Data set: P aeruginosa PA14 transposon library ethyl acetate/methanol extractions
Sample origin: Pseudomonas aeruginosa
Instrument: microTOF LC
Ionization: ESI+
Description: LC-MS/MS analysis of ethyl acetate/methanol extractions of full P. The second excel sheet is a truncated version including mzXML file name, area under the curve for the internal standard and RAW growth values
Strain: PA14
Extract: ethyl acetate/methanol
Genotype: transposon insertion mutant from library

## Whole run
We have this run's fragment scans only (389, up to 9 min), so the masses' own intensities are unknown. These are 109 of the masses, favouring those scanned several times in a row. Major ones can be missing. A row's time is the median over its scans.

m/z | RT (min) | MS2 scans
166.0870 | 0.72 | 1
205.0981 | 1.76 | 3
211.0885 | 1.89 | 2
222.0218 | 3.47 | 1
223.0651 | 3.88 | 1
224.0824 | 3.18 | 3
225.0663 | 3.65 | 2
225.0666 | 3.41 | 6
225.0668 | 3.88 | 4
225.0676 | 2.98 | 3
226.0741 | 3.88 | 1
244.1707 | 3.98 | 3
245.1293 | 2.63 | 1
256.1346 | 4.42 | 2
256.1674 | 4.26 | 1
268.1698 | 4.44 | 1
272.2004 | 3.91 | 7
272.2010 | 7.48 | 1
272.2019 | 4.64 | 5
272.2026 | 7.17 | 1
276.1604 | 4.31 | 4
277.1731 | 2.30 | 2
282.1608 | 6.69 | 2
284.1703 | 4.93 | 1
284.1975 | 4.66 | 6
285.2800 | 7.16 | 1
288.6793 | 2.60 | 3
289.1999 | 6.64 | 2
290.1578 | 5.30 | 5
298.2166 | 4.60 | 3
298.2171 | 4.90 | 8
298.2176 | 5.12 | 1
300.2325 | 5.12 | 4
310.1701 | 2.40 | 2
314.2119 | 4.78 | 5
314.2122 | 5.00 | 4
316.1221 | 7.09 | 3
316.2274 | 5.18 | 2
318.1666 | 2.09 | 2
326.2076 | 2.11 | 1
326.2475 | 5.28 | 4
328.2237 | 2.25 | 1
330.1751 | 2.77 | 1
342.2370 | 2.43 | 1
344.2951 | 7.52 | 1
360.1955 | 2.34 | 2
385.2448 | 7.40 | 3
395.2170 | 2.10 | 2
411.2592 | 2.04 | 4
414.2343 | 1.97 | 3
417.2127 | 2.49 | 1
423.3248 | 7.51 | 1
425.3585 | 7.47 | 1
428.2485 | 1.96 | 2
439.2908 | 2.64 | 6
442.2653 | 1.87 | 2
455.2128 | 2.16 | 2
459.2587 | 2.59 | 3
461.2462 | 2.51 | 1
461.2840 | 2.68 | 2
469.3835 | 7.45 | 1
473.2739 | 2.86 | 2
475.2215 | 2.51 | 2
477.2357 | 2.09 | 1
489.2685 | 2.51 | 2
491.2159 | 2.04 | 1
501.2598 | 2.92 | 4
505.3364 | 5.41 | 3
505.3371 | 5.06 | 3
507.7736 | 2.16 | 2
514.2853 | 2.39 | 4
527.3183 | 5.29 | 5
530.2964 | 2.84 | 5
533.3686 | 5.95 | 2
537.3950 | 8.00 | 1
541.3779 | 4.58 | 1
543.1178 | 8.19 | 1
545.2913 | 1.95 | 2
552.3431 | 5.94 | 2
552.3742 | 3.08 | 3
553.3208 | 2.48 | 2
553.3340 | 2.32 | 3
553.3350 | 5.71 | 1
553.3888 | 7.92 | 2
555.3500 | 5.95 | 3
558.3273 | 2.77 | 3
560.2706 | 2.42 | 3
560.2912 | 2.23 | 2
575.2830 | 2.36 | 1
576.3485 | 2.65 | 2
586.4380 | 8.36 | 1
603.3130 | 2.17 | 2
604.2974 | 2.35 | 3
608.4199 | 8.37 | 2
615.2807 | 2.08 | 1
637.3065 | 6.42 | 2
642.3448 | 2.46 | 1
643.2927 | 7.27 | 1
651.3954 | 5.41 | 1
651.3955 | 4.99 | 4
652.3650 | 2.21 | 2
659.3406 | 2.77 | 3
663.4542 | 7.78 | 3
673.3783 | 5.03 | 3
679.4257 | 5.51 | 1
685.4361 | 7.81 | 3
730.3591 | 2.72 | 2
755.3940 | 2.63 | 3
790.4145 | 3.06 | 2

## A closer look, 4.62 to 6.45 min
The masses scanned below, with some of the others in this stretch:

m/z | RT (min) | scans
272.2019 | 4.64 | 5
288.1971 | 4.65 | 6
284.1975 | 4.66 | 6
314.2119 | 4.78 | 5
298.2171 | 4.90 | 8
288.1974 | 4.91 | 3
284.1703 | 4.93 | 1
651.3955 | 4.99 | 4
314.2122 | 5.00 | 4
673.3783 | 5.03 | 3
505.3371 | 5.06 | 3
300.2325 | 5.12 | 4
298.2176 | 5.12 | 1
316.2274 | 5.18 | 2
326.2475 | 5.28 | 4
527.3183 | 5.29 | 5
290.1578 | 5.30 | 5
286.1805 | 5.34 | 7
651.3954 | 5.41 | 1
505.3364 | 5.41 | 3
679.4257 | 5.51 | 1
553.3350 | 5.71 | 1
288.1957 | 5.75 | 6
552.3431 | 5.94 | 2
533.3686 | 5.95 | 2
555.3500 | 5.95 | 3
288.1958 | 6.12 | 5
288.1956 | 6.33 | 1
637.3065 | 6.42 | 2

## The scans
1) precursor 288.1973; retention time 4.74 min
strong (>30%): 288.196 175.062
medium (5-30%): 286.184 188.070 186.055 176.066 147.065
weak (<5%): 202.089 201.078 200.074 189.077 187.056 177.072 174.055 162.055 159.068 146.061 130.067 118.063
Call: The ion is C18H26NO2+. Estimated probability 1.00. Class: Quinolines and derivatives.
Peak assignments: 288.196 = C18H26NO2+ (precursor); 188.070 = C11H10NO2+; 146.061 = C9H8NO+

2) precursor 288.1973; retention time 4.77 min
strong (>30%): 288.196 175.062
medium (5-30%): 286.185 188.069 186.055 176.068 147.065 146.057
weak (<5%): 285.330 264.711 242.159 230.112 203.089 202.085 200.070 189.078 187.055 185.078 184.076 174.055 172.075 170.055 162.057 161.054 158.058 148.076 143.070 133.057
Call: The ion is C18H26NO2+. Estimated probability 1.00. Class: Quinolines and derivatives.
Peak assignments: 288.196 = C18H26NO2+ (precursor); 202.085 = C12H12NO2+; 188.069 = C11H10NO2+

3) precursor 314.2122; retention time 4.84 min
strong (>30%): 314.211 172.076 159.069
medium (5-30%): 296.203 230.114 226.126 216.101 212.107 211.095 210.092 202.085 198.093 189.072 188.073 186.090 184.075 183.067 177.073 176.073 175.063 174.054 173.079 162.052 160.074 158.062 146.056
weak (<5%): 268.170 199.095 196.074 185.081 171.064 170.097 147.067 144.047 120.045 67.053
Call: Ion C20H28NO2+, likely [M+H]+ of C20H27NO2; structure open. Estimated probability 0.91.
Peak assignments: 314.211 = C20H28NO2+ (precursor); 296.203 = C20H26NO+; 268.170 = C18H22NO+; 216.101 = C13H14NO2+; 212.107 = C14H14NO+; 202.085 = C12H12NO2+; 198.093 = C13H12NO+; 186.090 = C12H12NO+; 184.075 = C12H10NO+; 174.054 = C10H8NO2+; 172.076 = C11H10NO+; 170.097 = C12H12N+; 158.062 = C10H8NO+; 120.045 = C7H6NO+; 67.053 = C5H7+

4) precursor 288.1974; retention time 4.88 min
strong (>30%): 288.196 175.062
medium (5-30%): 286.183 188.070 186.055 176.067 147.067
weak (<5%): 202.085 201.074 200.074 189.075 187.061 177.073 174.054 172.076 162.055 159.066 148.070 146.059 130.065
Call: The ion is C18H26NO2+. Estimated probability 1.00.
Peak assignments: 288.196 = C18H26NO2+ (precursor); 188.070 = C11H10NO2+; 146.059 = C9H8NO+

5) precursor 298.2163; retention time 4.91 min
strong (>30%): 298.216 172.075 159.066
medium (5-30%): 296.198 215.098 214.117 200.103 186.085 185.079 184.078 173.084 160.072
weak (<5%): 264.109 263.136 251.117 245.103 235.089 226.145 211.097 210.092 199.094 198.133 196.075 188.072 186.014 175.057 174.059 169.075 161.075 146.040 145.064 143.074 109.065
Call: Ion C20H28NO+, likely [M+H]+ of C20H27NO; structure open. Estimated probability 0.91.
Ranked candidates for C20H27NO [M+H]+: 2-[(Z)-undec-4-enyl]-1H-quinolin-4-one, CCCCCCC=CCCCc1cc(=O)c2ccccc2[nH]1, p=0.32; not listed, p=0.68
Peak assignments: 298.216 = C20H28NO+ (precursor); 184.078 = C12H10NO+; 172.075 = C11H10NO+; 145.064 = C10H9O+; 109.065 = C7H9O+

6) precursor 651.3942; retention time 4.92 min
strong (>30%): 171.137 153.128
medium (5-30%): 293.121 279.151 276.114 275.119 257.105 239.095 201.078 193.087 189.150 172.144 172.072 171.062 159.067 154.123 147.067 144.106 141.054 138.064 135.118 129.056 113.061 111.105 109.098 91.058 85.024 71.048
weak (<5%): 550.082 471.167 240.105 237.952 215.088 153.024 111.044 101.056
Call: Ion C32H59O13+, likely [M+H]+ of C32H58O13; structure open. Estimated probability 0.95. Class: Fatty Acyls.
Ranked candidates for C32H58O13 [M+H]+: Rha-Rha-C10-C10, CCCCCCCC(CC(=O)O)OC(=O)CC(CCCCCCC)OC1OC(C)C(O)C(O)C1OC1OC(C)C(O)C(O)C1O, p=0.49; CCCCCCCC(CC(=O)O)OC(=O)CC(CCCCCCC)OC1OC(C)C(O)C(OC2OC(C)C(O)C(O)C2O)C1O, p=0.10; not listed, p=0.41
Peak assignments: 293.121 = C12H21O8+; 201.078 = C9H13O5+; 193.087 = C11H13O3+; 189.150 = C10H21O3+; 171.137 = C10H19O2+; 159.067 = C7H11O4+; 153.128 = C10H17O+; 147.067 = C6H11O4+; 141.054 = C7H9O3+; 135.118 = C10H15+; 129.056 = C6H9O3+; 113.061 = C6H9O2+; 111.044 = C6H7O2+; 71.048 = C4H7O+

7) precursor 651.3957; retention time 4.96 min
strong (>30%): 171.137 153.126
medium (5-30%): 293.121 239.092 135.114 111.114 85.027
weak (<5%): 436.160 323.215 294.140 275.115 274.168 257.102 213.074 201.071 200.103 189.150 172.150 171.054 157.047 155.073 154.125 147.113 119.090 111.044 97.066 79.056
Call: The ion is C32H59O13+. Estimated probability 1.00.
Peak assignments: 293.121 = C12H21O8+; 239.092 = C12H15O5+; 213.074 = C10H13O5+; 171.137 = C10H19O2+; 153.126 = C10H17O+; 111.044 = C6H7O2+; 85.027 = C4H5O2+

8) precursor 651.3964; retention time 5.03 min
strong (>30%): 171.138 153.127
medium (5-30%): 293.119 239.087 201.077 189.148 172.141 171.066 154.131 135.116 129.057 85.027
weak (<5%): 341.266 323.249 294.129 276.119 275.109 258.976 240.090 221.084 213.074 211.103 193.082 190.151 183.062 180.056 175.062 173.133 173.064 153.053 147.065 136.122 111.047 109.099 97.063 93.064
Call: The ion is C32H59O13+. Estimated probability 1.00.
Peak assignments: 293.119 = C19H17O3+; 239.087 = C19H11+; 201.077 = C9H13O5+; 189.148 = C10H21O3+; 171.138 = C10H19O2+; 171.066 = C8H11O4+; 153.127 = C10H17O+; 153.053 = C8H9O3+; 147.065 = C6H11O4+; 135.116 = C10H15+; 85.027 = C4H5O2+

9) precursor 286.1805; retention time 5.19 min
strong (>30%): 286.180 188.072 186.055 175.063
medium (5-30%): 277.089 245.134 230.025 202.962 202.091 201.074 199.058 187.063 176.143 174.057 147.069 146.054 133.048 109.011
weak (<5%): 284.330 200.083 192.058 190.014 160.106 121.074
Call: Ion C18H24NO2+, likely [M+H]+ of C18H23NO2; structure open. Estimated probability 0.92.
Ranked candidates for C18H23NO2 [M+H]+: 1-hydroxy-2-(non-1-en-1-yl)quinolin-4-one, CCCCCCCC=Cc1cc(=O)c2ccccc2n1O, p=0.25; CCCCCCCC=Cc1[nH]c2ccccc2c(=O)c1O (in silico), p=0.09; not listed, p=0.66
Peak assignments: 286.180 = C18H24NO2+ (precursor); 188.072 = C11H10NO2+; 186.055 = C11H8NO2+; 176.143 = C12H18N+

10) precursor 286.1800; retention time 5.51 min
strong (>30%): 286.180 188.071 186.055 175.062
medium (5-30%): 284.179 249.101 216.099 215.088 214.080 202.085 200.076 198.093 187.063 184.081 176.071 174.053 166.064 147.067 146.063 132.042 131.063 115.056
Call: Ion C18H24NO2+, likely [M+H]+ of C18H23NO2; structure open. Estimated probability 0.92.
Peak assignments: 286.180 = C18H24NO2+ (precursor); 202.085 = C12H12NO2+; 198.093 = C13H12NO+; 188.071 = C11H10NO2+; 186.055 = C11H8NO2+; 176.071 = C10H10NO2+; 174.053 = C10H8NO2+; 115.056 = C9H7+

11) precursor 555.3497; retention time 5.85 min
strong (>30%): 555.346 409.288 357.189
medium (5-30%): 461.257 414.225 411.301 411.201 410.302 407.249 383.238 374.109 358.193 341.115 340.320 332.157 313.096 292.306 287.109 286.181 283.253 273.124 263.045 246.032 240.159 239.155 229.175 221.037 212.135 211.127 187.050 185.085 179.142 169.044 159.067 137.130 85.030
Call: Ion formula probably C28H52NaO9+. A better scan would help confirm this.

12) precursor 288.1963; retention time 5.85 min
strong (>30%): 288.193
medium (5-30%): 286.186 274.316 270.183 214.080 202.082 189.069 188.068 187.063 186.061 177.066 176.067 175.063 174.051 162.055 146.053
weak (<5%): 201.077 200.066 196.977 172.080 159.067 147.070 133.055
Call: Ion formula probably C18H26NO2+.

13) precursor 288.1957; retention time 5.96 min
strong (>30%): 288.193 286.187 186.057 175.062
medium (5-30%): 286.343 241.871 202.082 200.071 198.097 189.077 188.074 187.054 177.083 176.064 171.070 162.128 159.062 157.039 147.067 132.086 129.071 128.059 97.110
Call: Ion formula probably C18H26NO2+. A better scan would help confirm this. Some main peaks are unassigned, so the spectrum may be mixed.

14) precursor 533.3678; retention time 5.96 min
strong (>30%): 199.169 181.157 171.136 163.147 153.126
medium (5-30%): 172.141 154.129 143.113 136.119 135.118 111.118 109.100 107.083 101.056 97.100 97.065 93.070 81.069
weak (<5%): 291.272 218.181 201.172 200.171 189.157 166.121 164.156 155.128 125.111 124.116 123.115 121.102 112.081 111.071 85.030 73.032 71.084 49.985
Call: Tentatively CCCCCCCCCC(CC(=O)OC(CCCCCCC)CC(=O)O)OC1OC(C)C(O)C(O)C1O or a related isomer (C28H52O9, [M+H]+). Estimated probability 0.52. Class: Fatty Acyls.
Ranked candidates for C28H52O9 [M+H]+: CCCCCCCCCC(CC(=O)OC(CCCCCCC)CC(=O)O)OC1OC(C)C(O)C(O)C1O, p=0.26; CCCCCCCCCC(CC(=O)O)OC(=O)CC(CCCCCCC)OC1OC(C)C(O)C(O)C1O, p=0.18; not listed, p=0.56
Peak assignments: 199.169 = C12H23O2+; 181.157 = C12H21O+; 171.136 = C10H19O2+; 163.147 = C12H19+; 153.126 = C10H17O+; 135.118 = C10H15+; 111.118 = C8H15+; 109.100 = C8H13+; 97.100 = C7H13+; 97.065 = C6H9O+; 93.070 = C7H9+; 81.069 = C6H9+

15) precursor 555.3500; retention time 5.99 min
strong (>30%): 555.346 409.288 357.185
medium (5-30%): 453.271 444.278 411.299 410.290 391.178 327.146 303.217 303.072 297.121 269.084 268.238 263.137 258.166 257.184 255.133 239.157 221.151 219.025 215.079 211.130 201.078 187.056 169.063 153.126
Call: Comes out with scan 14, and the two masses fit one molecule, C28H52O9, as [M+H]+ there and [M+Na]+ here. Without that clue: Tentatively CCCCCCCCCC(CC(=O)O)OC(=O)CC(CCCCCCC)OC1OC(C)C(O)C(O)C1O or a related isomer (C28H52O9, [M+Na]+). A better scan would help confirm this. Estimated probability 0.51.
Ranked candidates for C28H52O9 [M+Na]+: CCCCCCCCCC(CC(=O)O)OC(=O)CC(CCCCCCC)OC1OC(C)C(O)C(O)C1O, p=0.34; CCCCCCCCCC(CC(=O)OC(CCCCCCC)CC(=O)O)OC1OC(C)C(O)C(O)C1O, p=0.11; not listed, p=0.55
Peak assignments: 555.346 = C28H52NaO9+ (precursor); 411.299 = C20H43O8+; 409.288 = C22H42NaO5+; 357.185 = C16H30NaO7+; 303.217 = C16H31O5+; 297.121 = C11H21O9+; 269.084 = C9H17O9+; 221.151 = C12H22NaO2+; 211.130 = C10H20NaO3+; 201.078 = C9H13O5+

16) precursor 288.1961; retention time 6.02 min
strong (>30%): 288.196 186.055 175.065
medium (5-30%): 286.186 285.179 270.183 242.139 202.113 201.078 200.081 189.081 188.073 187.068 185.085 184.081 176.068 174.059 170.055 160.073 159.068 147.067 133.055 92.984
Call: Ion formula probably C18H26NO2+.

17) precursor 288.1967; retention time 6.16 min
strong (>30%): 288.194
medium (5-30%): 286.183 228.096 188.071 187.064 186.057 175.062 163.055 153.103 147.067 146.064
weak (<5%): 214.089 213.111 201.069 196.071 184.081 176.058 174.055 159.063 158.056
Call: The ion is C18H26NO2+.

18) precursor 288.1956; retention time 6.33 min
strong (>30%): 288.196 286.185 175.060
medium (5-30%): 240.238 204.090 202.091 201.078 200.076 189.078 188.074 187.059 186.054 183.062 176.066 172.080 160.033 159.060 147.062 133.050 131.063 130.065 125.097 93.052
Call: Ion formula probably C18H26NO2+. Some main peaks are unassigned, so the spectrum may be mixed.

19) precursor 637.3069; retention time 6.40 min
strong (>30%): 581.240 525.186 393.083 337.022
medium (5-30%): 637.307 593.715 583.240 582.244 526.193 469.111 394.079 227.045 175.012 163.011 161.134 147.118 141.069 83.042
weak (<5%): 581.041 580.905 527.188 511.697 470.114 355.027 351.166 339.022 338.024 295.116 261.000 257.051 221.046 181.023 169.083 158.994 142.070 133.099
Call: Ion formula probably C33H51O8P2+. Estimated probability 0.58.
Ranked candidates for C33H50O8P2 [M+H]+: CC(C)(C)c1ccc(OP2(=O)OCC3(CO2)COP(=O)(Oc2ccc(C(C)(C)C)cc2C(C)(C)C)OC3)c(C(C)(C)C)c1, p=0.47; not listed, p=0.53
Peak assignments: 637.307 = C33H51O8P2+ (precursor); 581.240 = C29H43O8P2+; 525.186 = C25H35O8P2+; 393.083 = C15H23O8P2+; 227.045 = C10H12O4P+; 161.134 = C12H17+; 147.118 = C11H15+

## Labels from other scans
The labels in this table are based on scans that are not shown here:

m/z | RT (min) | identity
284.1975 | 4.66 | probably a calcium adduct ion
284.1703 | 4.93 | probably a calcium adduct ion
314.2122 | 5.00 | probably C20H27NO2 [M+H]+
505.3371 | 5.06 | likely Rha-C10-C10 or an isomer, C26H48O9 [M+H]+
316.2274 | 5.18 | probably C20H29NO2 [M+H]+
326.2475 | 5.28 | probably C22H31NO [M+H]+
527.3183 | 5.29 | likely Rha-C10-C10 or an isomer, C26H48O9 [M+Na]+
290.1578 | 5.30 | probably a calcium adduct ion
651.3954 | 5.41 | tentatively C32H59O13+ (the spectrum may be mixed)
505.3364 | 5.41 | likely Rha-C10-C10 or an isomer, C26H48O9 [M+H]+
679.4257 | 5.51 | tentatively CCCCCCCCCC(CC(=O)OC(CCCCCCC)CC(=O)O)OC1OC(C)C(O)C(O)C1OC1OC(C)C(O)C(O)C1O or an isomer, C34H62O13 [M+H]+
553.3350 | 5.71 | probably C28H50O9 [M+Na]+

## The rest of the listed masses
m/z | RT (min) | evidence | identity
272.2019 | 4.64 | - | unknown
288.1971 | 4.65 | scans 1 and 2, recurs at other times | C18H26NO2+ (perhaps background, or a peak's tail)
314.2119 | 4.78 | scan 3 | probably C20H27NO2 [M+H]+
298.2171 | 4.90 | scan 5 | probably C20H27NO [M+H]+
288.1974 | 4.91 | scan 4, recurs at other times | C18H26NO2+ (perhaps background, or a peak's tail)
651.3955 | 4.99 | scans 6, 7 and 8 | probably C32H58O13 [M+H]+
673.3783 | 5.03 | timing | probably [M+Na]+ of the molecule that gives 651.3955 (C32H58O13)
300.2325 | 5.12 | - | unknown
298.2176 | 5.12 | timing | probably [M+H-H2O]+ of the molecule that gives 316.2274 (C20H29NO2)
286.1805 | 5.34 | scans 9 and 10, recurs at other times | probably C18H23NO2 [M+H]+ (perhaps background, or a peak's tail)
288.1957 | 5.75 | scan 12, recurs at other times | tentatively C18H26NO2+ (perhaps background, or a peak's tail)
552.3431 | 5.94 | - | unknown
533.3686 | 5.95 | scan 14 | tentatively CCCCCCCCCC(CC(=O)OC(CCCCCCC)CC(=O)O)OC1OC(C)C(O)C(O)C1O or an isomer, C28H52O9 [M+H]+
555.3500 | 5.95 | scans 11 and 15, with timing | tentatively CCCCCCCCCC(CC(=O)O)OC(=O)CC(CCCCCCC)OC1OC(C)C(O)C(O)C1O or an isomer, C28H52O9 [M+Na]+, though it may just be [M+Na]+ of the molecule that gives 533.3686 (C28H52O9)
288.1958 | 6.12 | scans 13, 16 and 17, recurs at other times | tentatively C18H26NO2+ (the spectrum may be mixed) (perhaps background, or a peak's tail)
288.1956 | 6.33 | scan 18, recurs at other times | tentatively C18H26NO2+ (the spectrum may be mixed) (perhaps background, or a peak's tail)
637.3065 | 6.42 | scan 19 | tentatively C33H51O8P2+

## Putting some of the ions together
- At 4.99 min, 2 masses probably come from one molecule, C32H58O13: 651.3955 [M+H]+ and 673.3783 [M+Na]+.
- At 5.18 min, 2 masses probably come from one molecule, C20H29NO2: 316.2274 [M+H]+ and 298.2176 [M+H-H2O]+.